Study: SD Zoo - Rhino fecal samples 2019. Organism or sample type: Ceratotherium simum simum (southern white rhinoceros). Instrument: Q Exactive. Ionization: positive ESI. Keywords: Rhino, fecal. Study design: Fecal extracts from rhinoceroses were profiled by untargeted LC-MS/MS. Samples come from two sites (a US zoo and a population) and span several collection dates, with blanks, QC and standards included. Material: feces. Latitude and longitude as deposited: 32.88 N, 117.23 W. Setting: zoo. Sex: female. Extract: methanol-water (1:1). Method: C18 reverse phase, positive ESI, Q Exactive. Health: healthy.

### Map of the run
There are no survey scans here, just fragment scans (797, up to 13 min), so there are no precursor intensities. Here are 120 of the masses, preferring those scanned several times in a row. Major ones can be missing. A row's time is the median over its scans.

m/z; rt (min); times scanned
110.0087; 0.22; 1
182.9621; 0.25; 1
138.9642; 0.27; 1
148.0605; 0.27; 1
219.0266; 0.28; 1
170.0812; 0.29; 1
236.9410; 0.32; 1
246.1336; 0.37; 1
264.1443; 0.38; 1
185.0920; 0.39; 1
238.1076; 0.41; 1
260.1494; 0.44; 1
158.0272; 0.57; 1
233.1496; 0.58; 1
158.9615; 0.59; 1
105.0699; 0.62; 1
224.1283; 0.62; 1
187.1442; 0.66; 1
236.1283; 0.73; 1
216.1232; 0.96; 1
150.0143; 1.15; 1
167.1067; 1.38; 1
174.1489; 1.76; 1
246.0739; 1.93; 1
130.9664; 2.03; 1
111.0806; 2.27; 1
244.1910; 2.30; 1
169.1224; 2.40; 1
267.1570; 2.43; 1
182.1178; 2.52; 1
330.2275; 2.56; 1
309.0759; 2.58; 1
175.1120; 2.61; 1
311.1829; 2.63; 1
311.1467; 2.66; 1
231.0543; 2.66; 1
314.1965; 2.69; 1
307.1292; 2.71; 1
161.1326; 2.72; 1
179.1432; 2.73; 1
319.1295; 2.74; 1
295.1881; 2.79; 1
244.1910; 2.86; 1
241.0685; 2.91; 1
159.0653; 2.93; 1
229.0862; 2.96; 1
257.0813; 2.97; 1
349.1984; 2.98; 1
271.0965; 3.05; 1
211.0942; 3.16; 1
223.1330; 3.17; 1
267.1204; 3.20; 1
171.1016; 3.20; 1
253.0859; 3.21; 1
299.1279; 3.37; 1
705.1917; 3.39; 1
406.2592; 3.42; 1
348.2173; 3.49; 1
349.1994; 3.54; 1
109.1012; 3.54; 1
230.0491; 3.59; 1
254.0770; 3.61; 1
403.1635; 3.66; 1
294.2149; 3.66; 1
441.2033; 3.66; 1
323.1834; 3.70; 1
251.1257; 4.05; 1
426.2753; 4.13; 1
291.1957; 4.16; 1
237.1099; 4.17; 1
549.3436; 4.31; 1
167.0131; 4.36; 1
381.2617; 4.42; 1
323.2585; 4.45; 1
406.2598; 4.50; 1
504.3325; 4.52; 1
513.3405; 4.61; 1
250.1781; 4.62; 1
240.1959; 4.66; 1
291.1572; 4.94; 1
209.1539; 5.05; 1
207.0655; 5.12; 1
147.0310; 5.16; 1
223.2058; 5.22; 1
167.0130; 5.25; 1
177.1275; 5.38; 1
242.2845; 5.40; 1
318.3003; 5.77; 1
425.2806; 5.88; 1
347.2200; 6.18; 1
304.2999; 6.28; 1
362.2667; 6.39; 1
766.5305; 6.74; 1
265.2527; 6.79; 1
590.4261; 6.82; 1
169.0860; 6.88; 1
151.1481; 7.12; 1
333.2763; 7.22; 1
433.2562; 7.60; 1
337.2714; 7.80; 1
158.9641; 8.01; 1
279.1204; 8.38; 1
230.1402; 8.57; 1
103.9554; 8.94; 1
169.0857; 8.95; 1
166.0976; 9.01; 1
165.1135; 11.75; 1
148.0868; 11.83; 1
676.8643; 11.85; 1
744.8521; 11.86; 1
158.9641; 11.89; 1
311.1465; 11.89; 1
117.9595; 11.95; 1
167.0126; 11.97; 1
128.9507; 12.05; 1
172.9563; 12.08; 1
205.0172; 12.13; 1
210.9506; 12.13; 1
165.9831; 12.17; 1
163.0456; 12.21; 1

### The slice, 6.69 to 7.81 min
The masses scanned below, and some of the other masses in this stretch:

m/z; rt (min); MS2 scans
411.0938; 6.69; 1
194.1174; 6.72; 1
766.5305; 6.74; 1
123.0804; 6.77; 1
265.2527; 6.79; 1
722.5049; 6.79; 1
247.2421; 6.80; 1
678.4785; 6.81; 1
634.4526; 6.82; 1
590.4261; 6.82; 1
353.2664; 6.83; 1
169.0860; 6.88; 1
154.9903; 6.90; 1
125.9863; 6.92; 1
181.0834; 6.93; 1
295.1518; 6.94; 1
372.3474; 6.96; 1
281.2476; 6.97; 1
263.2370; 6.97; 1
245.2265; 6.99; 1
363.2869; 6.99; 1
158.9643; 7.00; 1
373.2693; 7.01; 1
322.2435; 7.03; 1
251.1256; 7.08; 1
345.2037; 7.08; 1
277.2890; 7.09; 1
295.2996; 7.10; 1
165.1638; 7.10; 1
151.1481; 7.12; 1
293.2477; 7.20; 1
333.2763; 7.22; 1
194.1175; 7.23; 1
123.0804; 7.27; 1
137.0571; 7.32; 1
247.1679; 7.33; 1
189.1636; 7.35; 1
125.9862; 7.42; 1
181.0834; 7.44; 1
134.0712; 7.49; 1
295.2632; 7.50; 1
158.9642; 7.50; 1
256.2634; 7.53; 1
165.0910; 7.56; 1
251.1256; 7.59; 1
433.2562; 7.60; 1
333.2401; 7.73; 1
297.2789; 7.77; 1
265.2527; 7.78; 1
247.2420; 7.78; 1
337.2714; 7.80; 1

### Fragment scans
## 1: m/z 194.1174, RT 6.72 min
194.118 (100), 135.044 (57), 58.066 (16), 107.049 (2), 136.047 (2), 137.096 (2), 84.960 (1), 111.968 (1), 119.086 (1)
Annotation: [M]+ of C11H16NO2; best candidate, uncertain: (4-carboxyphenyl)methyl-trimethylazanium, C[N+](C)(C)Cc1ccc(C(=O)O)cc1. Confidence 0.58.
Structure candidates for C11H16NO2 [M]+, most likely first: (4-carboxyphenyl)methyl-trimethylazanium, C[N+](C)(C)Cc1ccc(C(=O)O)cc1: 0.58; (3-carboxyphenyl)methyl-trimethylazanium, C[N+](C)(C)Cc1cccc(C(=O)O)c1: 0.06; something else: 0.36
Fragment ions: 194.118 precursor; 135.044 C8H7O2+ loss of C3H9N; 107.049 C7H7O+ loss of C4H9NO; 58.066 C3H8N+

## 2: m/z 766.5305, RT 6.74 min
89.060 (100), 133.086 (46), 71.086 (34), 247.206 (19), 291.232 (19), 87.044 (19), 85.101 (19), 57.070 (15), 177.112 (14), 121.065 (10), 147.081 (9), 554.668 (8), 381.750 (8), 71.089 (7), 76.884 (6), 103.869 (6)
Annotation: Tentatively CCCCCCCCCc1ccc(OCCOCCOCCOCCOCCOCCOCCOCCOCCOCCOCCOCCO)cc1 or a related isomer (C39H72O13, [M+NH4]+). Confidence 0.53.
Structure candidates for C39H72O13 [M+NH4]+, most likely first: CCCCCCCCCc1ccc(OCCOCCOCCOCCOCCOCCOCCOCCOCCOCCOCCOCCO)cc1: 0.34; CCCCCCC(C)(C)c1ccc(OCCOCCOCCOCCOCCOCCOCCOCCOCCOCCOCCOCCO)cc1: 0.10; CCC(C)CCC(CC)c1ccc(OCCOCCOCCOCCOCCOCCOCCOCCOCCOCCOCCOCCO)cc1: 0.06; CCCCC(CCCC)c1ccc(OCCOCCOCCOCCOCCOCCOCCOCCOCCOCCOCCOCCO)cc1: 0.03; something else: 0.47
Fragment ions: 291.232 C19H31O2+; 247.206 C17H27O+; 177.112 C8H17O4+; 147.081 C10H11O+; 133.086 C6H13O3+; 121.065 C8H9O+; 89.060 C4H9O2+; 87.044 C4H7O2+; 85.101 C6H13+; 71.086 C5H11+; 57.070 C4H9+

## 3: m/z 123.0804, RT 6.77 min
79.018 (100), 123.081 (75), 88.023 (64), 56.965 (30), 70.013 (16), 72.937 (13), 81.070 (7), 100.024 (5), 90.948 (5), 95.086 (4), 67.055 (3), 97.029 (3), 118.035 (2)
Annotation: Ion formula C8H11O+; adduct and structure open. May be an in-source fragment.

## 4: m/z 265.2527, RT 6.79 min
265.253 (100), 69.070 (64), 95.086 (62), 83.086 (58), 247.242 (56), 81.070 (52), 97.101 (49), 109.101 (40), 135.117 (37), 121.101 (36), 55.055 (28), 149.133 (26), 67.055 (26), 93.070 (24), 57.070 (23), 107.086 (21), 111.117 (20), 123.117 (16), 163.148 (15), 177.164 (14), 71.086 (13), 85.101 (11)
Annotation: Ion formula C18H33O+; adduct and structure open. Confidence 1.00. Class: Fatty Acyls.
Fragment ions: 265.253 precursor; 247.242 C18H31+ loss of H2O; 177.164 C13H21+ loss of C5H12O; 163.148 C12H19+; 149.133 C11H17+; 135.117 C10H15+; 123.117 C9H15+; 121.101 C9H13+; 111.117 C8H15+; 109.101 C8H13+; 107.086 C8H11+; 97.101 C7H13+; 95.086 C7H11+; 93.070 C7H9+; 85.101 C6H13+; 83.086 C6H11+; 81.070 C6H9+; 71.086 C5H11+; 69.070 C5H9+; 67.055 C5H7+; 57.070 C4H9+; 55.055 C4H7+

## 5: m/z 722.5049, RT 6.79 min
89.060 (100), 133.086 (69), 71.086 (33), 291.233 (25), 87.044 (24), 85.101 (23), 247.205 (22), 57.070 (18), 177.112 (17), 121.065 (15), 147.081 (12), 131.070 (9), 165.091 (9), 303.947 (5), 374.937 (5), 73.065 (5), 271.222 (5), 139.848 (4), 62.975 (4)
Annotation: Tentatively CCCCCCCCCc1ccc(OCCOCCOCCOCCOCCOCCOCCOCCOCCOCCOCCO)cc1 or a related isomer (C37H68O12, [M+NH4]+). Confidence 0.53. Class: Phenol ethers.
Structure candidates for C37H68O12 [M+NH4]+, most likely first: CCCCCCCCCc1ccc(OCCOCCOCCOCCOCCOCCOCCOCCOCCOCCOCCO)cc1: 0.37; CCCCCCC(C)(C)c1ccc(OCCOCCOCCOCCOCCOCCOCCOCCOCCOCCOCCO)cc1: 0.11; CCC(C)CCC(CC)c1ccc(OCCOCCOCCOCCOCCOCCOCCOCCOCCOCCOCCO)cc1: 0.06; something else: 0.46
Fragment ions: 291.233 C19H31O2+; 247.205 C17H27O+; 177.112 C8H17O4+; 165.091 C10H13O2+; 147.081 C10H11O+; 133.086 C6H13O3+; 131.070 C6H11O3+; 121.065 C8H9O+; 89.060 C4H9O2+; 87.044 C4H7O2+; 85.101 C6H13+; 73.065 C4H9O+; 71.086 C5H11+; 57.070 C4H9+

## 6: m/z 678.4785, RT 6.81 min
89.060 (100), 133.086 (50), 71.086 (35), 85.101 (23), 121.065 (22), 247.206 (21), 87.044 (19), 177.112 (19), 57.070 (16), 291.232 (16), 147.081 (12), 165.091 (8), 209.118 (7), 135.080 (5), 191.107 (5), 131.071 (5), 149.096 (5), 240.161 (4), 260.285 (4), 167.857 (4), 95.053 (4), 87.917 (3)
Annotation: Ion C35H68NO11+, likely [M+NH4]+ of C35H64O11; structure open. Confidence 0.99. Class: Phenol ethers.
Structure candidates for C35H64O11 [M+NH4]+, most likely first: CCCCCCCCCc1ccc(OCCOCCOCCOCCOCCOCCOCCOCCOCCOCCO)cc1: 0.29; CCCCCCC(C)(C)c1ccc(OCCOCCOCCOCCOCCOCCOCCOCCOCCOCCO)cc1: 0.14; CC(C)C(C)CC(C)(C)c1ccc(OCCOCCOCCOCCOCCOCCOCCOCCOCCOCCO)cc1: 0.06; CC(C)CCCCCCc1ccc(OCCOCCOCCOCCOCCOCCOCCOCCOCCOCCO)cc1: 0.03; something else: 0.48
Fragment ions: 291.232 C19H31O2+; 247.206 C17H27O+; 209.118 C12H17O3+; 191.107 C12H15O2+; 177.112 C8H17O4+; 165.091 C10H13O2+; 149.096 C10H13O+; 147.081 C10H11O+; 135.080 C9H11O+; 133.086 C6H13O3+; 131.071 C6H11O3+; 121.065 C8H9O+; 89.060 C4H9O2+; 87.044 C4H7O2+; 85.101 C6H13+; 71.086 C5H11+; 57.070 C4H9+

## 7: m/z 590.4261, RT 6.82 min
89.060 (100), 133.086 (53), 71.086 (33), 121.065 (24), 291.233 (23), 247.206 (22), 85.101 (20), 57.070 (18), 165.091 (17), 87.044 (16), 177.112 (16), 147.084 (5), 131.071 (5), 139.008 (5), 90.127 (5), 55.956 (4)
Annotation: Ion C31H60NO9+, likely [M+NH4]+ of C31H56O9; structure open. Confidence 0.98.
Structure candidates for C31H56O9 [M+NH4]+, most likely first: CCCCCCCCCc1ccc(OCCOCCOCCOCCOCCOCCOCCOCCO)cc1: 0.42; CCCCCCC(C)(C)c1ccc(OCCOCCOCCOCCOCCOCCOCCOCCO)cc1: 0.07; CCC(C)CCC(CC)c1ccc(OCCOCCOCCOCCOCCOCCOCCOCCO)cc1: 0.03; something else: 0.48
Fragment ions: 291.233 C19H31O2+; 247.206 C17H27O+; 165.091 C10H13O2+; 131.071 C6H11O3+; 121.065 C8H9O+; 87.044 C4H7O2+; 85.101 C6H13+; 71.086 C5H11+; 57.070 C4H9+

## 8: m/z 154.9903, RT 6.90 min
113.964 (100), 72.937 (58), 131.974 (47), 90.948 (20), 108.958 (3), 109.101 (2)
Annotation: Reads as inorganic or metal-containing ion. Confidence 0.80.

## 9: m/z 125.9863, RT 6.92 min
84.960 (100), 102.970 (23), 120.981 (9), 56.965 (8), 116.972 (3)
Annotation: Likely calcium adduct ion: CaC3H4NO2+. Confidence 0.65.

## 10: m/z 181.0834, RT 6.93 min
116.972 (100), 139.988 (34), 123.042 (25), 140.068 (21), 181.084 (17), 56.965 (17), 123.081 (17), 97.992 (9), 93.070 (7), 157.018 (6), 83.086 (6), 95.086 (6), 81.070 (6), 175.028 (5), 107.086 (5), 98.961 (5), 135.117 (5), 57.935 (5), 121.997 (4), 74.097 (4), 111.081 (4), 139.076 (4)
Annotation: Ion formula probably C8H14NaO3+. May be an in-source fragment. Some main peaks are unassigned, so the spectrum may be mixed.

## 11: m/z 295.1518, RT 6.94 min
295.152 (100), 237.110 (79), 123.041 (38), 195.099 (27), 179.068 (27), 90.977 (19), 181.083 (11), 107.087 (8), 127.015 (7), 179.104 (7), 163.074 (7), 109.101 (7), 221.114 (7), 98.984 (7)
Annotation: Ion C14H24NaO5+, likely [M+Na]+ of C14H24O5; structure open. Confidence 0.80.
Structure candidates for C14H24O5 [M+Na]+, most likely first: CC(CC1COC(C)(C)O1)C1OC(C)(C)OC1C=O: 0.10; CC=CC1OC(C)(C)OC1C(O)C1COC(C)(C)O1: 0.05; something else: 0.85
Fragment ions: 295.152 precursor; 237.110 C11H18NaO4+ loss of C3H6O; 195.099 C9H16NaO3+; 181.083 C8H14NaO3+; 179.104 C9H16NaO2+; 179.068 C8H12NaO3+; 163.074 C8H12NaO2+; 123.041 C5H8NaO2+; 109.101 C8H13+

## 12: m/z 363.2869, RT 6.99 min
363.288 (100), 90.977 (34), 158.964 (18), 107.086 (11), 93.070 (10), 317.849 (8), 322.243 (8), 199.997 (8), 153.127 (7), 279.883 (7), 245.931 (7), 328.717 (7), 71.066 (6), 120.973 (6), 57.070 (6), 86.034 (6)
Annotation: Ion formula probably C21H40NaO3+. This ion alone may not settle the call.

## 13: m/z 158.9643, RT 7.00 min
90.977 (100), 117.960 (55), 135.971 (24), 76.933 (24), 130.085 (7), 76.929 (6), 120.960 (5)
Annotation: Reads as salt cluster ion. Confidence 0.80.

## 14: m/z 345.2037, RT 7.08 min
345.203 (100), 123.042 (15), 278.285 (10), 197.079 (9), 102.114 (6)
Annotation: Ion formula probably C19H30NaO4+. Confidence 0.88.
Fragment ions: 345.203 precursor; 197.079 C8H14NaO4+; 123.042 C5H8NaO2+

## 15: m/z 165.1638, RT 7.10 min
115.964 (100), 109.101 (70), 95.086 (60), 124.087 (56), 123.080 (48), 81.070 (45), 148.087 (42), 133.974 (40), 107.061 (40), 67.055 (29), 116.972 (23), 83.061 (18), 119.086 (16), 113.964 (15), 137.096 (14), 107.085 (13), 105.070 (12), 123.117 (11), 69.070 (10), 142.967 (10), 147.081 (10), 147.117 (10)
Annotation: Ion formula probably C12H21+. The call may need more than this one scan. Some main peaks are unassigned, so the spectrum may be mixed.

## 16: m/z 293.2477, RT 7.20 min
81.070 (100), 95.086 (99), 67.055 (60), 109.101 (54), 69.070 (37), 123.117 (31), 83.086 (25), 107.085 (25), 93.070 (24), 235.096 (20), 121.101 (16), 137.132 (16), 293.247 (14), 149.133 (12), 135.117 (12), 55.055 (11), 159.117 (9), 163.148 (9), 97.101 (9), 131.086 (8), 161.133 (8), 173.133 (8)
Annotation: Tentatively the lipid FA 18:3 methyl ester (C19H32O2, [M+H]+). Confidence 0.58.
Fragment ions: 293.247 precursor; 163.148 C12H19+; 161.133 C12H17+; 159.117 C12H15+; 149.133 C11H17+; 137.132 C10H17+; 135.117 C10H15+; 131.086 C10H11+; 123.117 C9H15+; 121.101 C9H13+; 109.101 C8H13+; 107.085 C8H11+; 97.101 C7H13+; 95.086 C7H11+; 93.070 C7H9+; 83.086 C6H11+; 81.070 C6H9+; 69.070 C5H9+; 67.055 C5H7+; 55.055 C4H7+

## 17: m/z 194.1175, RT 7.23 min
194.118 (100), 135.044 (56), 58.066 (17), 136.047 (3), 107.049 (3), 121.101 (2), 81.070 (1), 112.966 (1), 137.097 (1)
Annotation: [M]+ of C11H16NO2; best candidate, uncertain: (4-carboxyphenyl)methyl-trimethylazanium, C[N+](C)(C)Cc1ccc(C(=O)O)cc1. Confidence 0.57.
Structure candidates for C11H16NO2 [M]+, most likely first: (4-carboxyphenyl)methyl-trimethylazanium, C[N+](C)(C)Cc1ccc(C(=O)O)cc1: 0.57; (3-carboxyphenyl)methyl-trimethylazanium, C[N+](C)(C)Cc1cccc(C(=O)O)c1: 0.06; something else: 0.37
Fragment ions: 194.118 precursor; 135.044 C8H7O2+ loss of C3H9N; 107.049 C7H7O+ loss of C4H9NO; 58.066 C3H8N+

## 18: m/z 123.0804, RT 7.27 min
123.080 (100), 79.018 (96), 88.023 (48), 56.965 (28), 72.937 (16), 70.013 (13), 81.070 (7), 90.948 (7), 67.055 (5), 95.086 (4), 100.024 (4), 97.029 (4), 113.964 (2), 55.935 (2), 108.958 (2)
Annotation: Ion C8H11O+, likely [M+H]+ of C8H10O; structure open.

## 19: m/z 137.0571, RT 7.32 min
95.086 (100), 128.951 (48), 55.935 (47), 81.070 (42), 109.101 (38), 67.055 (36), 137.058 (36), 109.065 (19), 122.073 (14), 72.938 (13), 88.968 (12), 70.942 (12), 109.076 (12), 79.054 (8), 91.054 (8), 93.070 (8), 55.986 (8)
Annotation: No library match. No formula scored well. Fragments with one fitting formula: 81.070 C6H9+, 67.055 C5H7+.

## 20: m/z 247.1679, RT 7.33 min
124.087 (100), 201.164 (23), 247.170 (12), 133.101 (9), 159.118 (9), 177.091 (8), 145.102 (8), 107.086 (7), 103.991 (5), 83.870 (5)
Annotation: The ion at 124.087 would be the monomer if this is a proton-bound dimer. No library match. No formula scored well. Fragments with one fitting formula: 145.102 C11H13+, 133.101 C10H13+, 124.087 C6H10N3+.

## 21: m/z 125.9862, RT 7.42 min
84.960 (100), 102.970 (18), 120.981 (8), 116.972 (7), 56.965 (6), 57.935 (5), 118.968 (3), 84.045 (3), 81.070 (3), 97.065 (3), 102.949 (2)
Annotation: Reads as inorganic or metal-containing ion. Confidence 0.80.

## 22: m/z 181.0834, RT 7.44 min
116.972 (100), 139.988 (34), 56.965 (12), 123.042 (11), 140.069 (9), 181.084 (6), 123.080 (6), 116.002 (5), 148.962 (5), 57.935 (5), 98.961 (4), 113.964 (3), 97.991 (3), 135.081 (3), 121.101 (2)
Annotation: Ion formula probably C8H14NaO3+. May be an in-source fragment. Some main peaks are unassigned, so the spectrum may be mixed.

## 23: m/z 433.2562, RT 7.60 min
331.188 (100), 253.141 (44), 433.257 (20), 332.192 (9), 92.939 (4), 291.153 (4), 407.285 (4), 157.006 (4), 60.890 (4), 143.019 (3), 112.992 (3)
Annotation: Ion C23H38NaO6+, likely [M+Na]+ of C23H38O6; structure open. Confidence 0.95.
Structure candidates for C23H38O6 [M+Na]+, most likely first: CCC(C)C(=O)OC1CCCC2C=CC(C)C(CCC(O)CC(O)CC(=O)O)C21: 0.19; CCC(C)C(=O)OC1CC(C)CC2C=CCC(CCC(O)CC(O)CC(=O)O)C21: 0.09; CCC(C)C(=O)OC1CC(O)CC2CCC(C)C(CCC3CC(O)CC(=O)O3)C21: 0.08; something else: 0.64
Fragment ions: 433.257 precursor; 331.188 C18H28NaO4+; 253.141 C12H22NaO4+

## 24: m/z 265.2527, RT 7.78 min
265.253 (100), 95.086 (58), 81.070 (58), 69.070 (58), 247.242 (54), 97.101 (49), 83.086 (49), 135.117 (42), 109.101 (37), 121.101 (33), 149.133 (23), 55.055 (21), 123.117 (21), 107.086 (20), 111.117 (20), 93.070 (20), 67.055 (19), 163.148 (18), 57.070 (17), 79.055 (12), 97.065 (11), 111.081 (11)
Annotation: Ion formula C18H33O+; adduct and structure open. Confidence 1.00. Class: Fatty Acyls.
Fragment ions: 265.253 precursor; 247.242 C18H31+ loss of H2O; 163.148 C12H19+; 149.133 C11H17+; 135.117 C10H15+; 123.117 C9H15+; 121.101 C9H13+; 111.117 C8H15+; 111.081 C7H11O+; 109.101 C8H13+; 107.086 C8H11+; 97.101 C7H13+; 97.065 C6H9O+; 95.086 C7H11+; 93.070 C7H9+; 83.086 C6H11+; 81.070 C6H9+; 79.055 C6H7+; 69.070 C5H9+; 67.055 C5H7+; 57.070 C4H9+; 55.055 C4H7+

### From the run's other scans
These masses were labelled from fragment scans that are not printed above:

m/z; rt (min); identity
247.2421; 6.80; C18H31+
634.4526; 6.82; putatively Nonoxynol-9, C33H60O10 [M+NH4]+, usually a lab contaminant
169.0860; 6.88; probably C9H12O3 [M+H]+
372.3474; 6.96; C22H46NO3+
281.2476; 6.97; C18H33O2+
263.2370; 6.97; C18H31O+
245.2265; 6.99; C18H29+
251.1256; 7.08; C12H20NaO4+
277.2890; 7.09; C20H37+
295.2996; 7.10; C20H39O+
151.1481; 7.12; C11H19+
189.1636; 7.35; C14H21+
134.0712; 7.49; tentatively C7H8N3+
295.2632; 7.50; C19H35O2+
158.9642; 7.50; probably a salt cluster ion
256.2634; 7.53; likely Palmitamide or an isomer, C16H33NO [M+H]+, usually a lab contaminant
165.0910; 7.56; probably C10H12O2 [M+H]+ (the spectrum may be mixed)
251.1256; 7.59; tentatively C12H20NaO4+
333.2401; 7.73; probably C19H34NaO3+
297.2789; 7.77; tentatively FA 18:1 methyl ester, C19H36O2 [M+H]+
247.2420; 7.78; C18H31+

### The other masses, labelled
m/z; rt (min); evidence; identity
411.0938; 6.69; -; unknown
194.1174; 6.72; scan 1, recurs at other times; tentatively (4-carboxyphenyl)methyl-trimethylazanium, C11H16NO2 [M]+, usually a lab contaminant (perhaps background, or a peak's tail)
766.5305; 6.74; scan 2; tentatively CCCCCCCCCc1ccc(OCCOCCOCCOCCOCCOCCOCCOCCOCCOCCOCCOCCO)cc1 or an isomer, C39H72O13 [M+NH4]+, usually a lab contaminant
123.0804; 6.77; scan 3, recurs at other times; probably C8H11O+ (perhaps background, or a peak's tail)
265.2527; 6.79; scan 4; C18H33O+
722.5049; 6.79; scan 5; tentatively CCCCCCCCCc1ccc(OCCOCCOCCOCCOCCOCCOCCOCCOCCOCCOCCO)cc1 or an isomer, C37H68O12 [M+NH4]+, usually a lab contaminant
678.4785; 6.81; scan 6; probably C35H64O11 [M+NH4]+
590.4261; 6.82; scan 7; probably C31H56O9 [M+NH4]+
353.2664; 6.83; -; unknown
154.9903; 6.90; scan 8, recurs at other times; probably an inorganic or metal-containing ion (perhaps background, or a peak's tail)
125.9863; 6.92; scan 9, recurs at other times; probably a calcium adduct ion (perhaps background, or a peak's tail)
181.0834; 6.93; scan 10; tentatively C8H14NaO3+ (the spectrum may be mixed)
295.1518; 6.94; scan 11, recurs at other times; probably C14H24O5 [M+Na]+ (perhaps background, or a peak's tail)
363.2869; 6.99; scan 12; tentatively C21H40NaO3+
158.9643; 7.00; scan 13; probably a salt cluster ion
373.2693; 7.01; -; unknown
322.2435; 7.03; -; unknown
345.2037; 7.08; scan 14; tentatively C19H30NaO4+
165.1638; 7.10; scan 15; tentatively C12H21+ (the spectrum may be mixed)
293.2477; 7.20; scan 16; tentatively FA 18:3 methyl ester, C19H32O2 [M+H]+
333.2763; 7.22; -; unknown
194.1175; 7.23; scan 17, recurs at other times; tentatively (4-carboxyphenyl)methyl-trimethylazanium, C11H16NO2 [M]+, usually a lab contaminant (perhaps background, or a peak's tail)
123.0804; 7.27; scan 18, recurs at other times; probably C8H10O [M+H]+ (perhaps background, or a peak's tail)
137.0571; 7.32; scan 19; unknown
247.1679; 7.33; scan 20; unknown
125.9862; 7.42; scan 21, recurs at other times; probably an inorganic or metal-containing ion (perhaps background, or a peak's tail)
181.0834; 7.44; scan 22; tentatively C8H14NaO3+ (the spectrum may be mixed)
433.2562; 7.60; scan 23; probably C23H38O6 [M+Na]+
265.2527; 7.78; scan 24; C18H33O+
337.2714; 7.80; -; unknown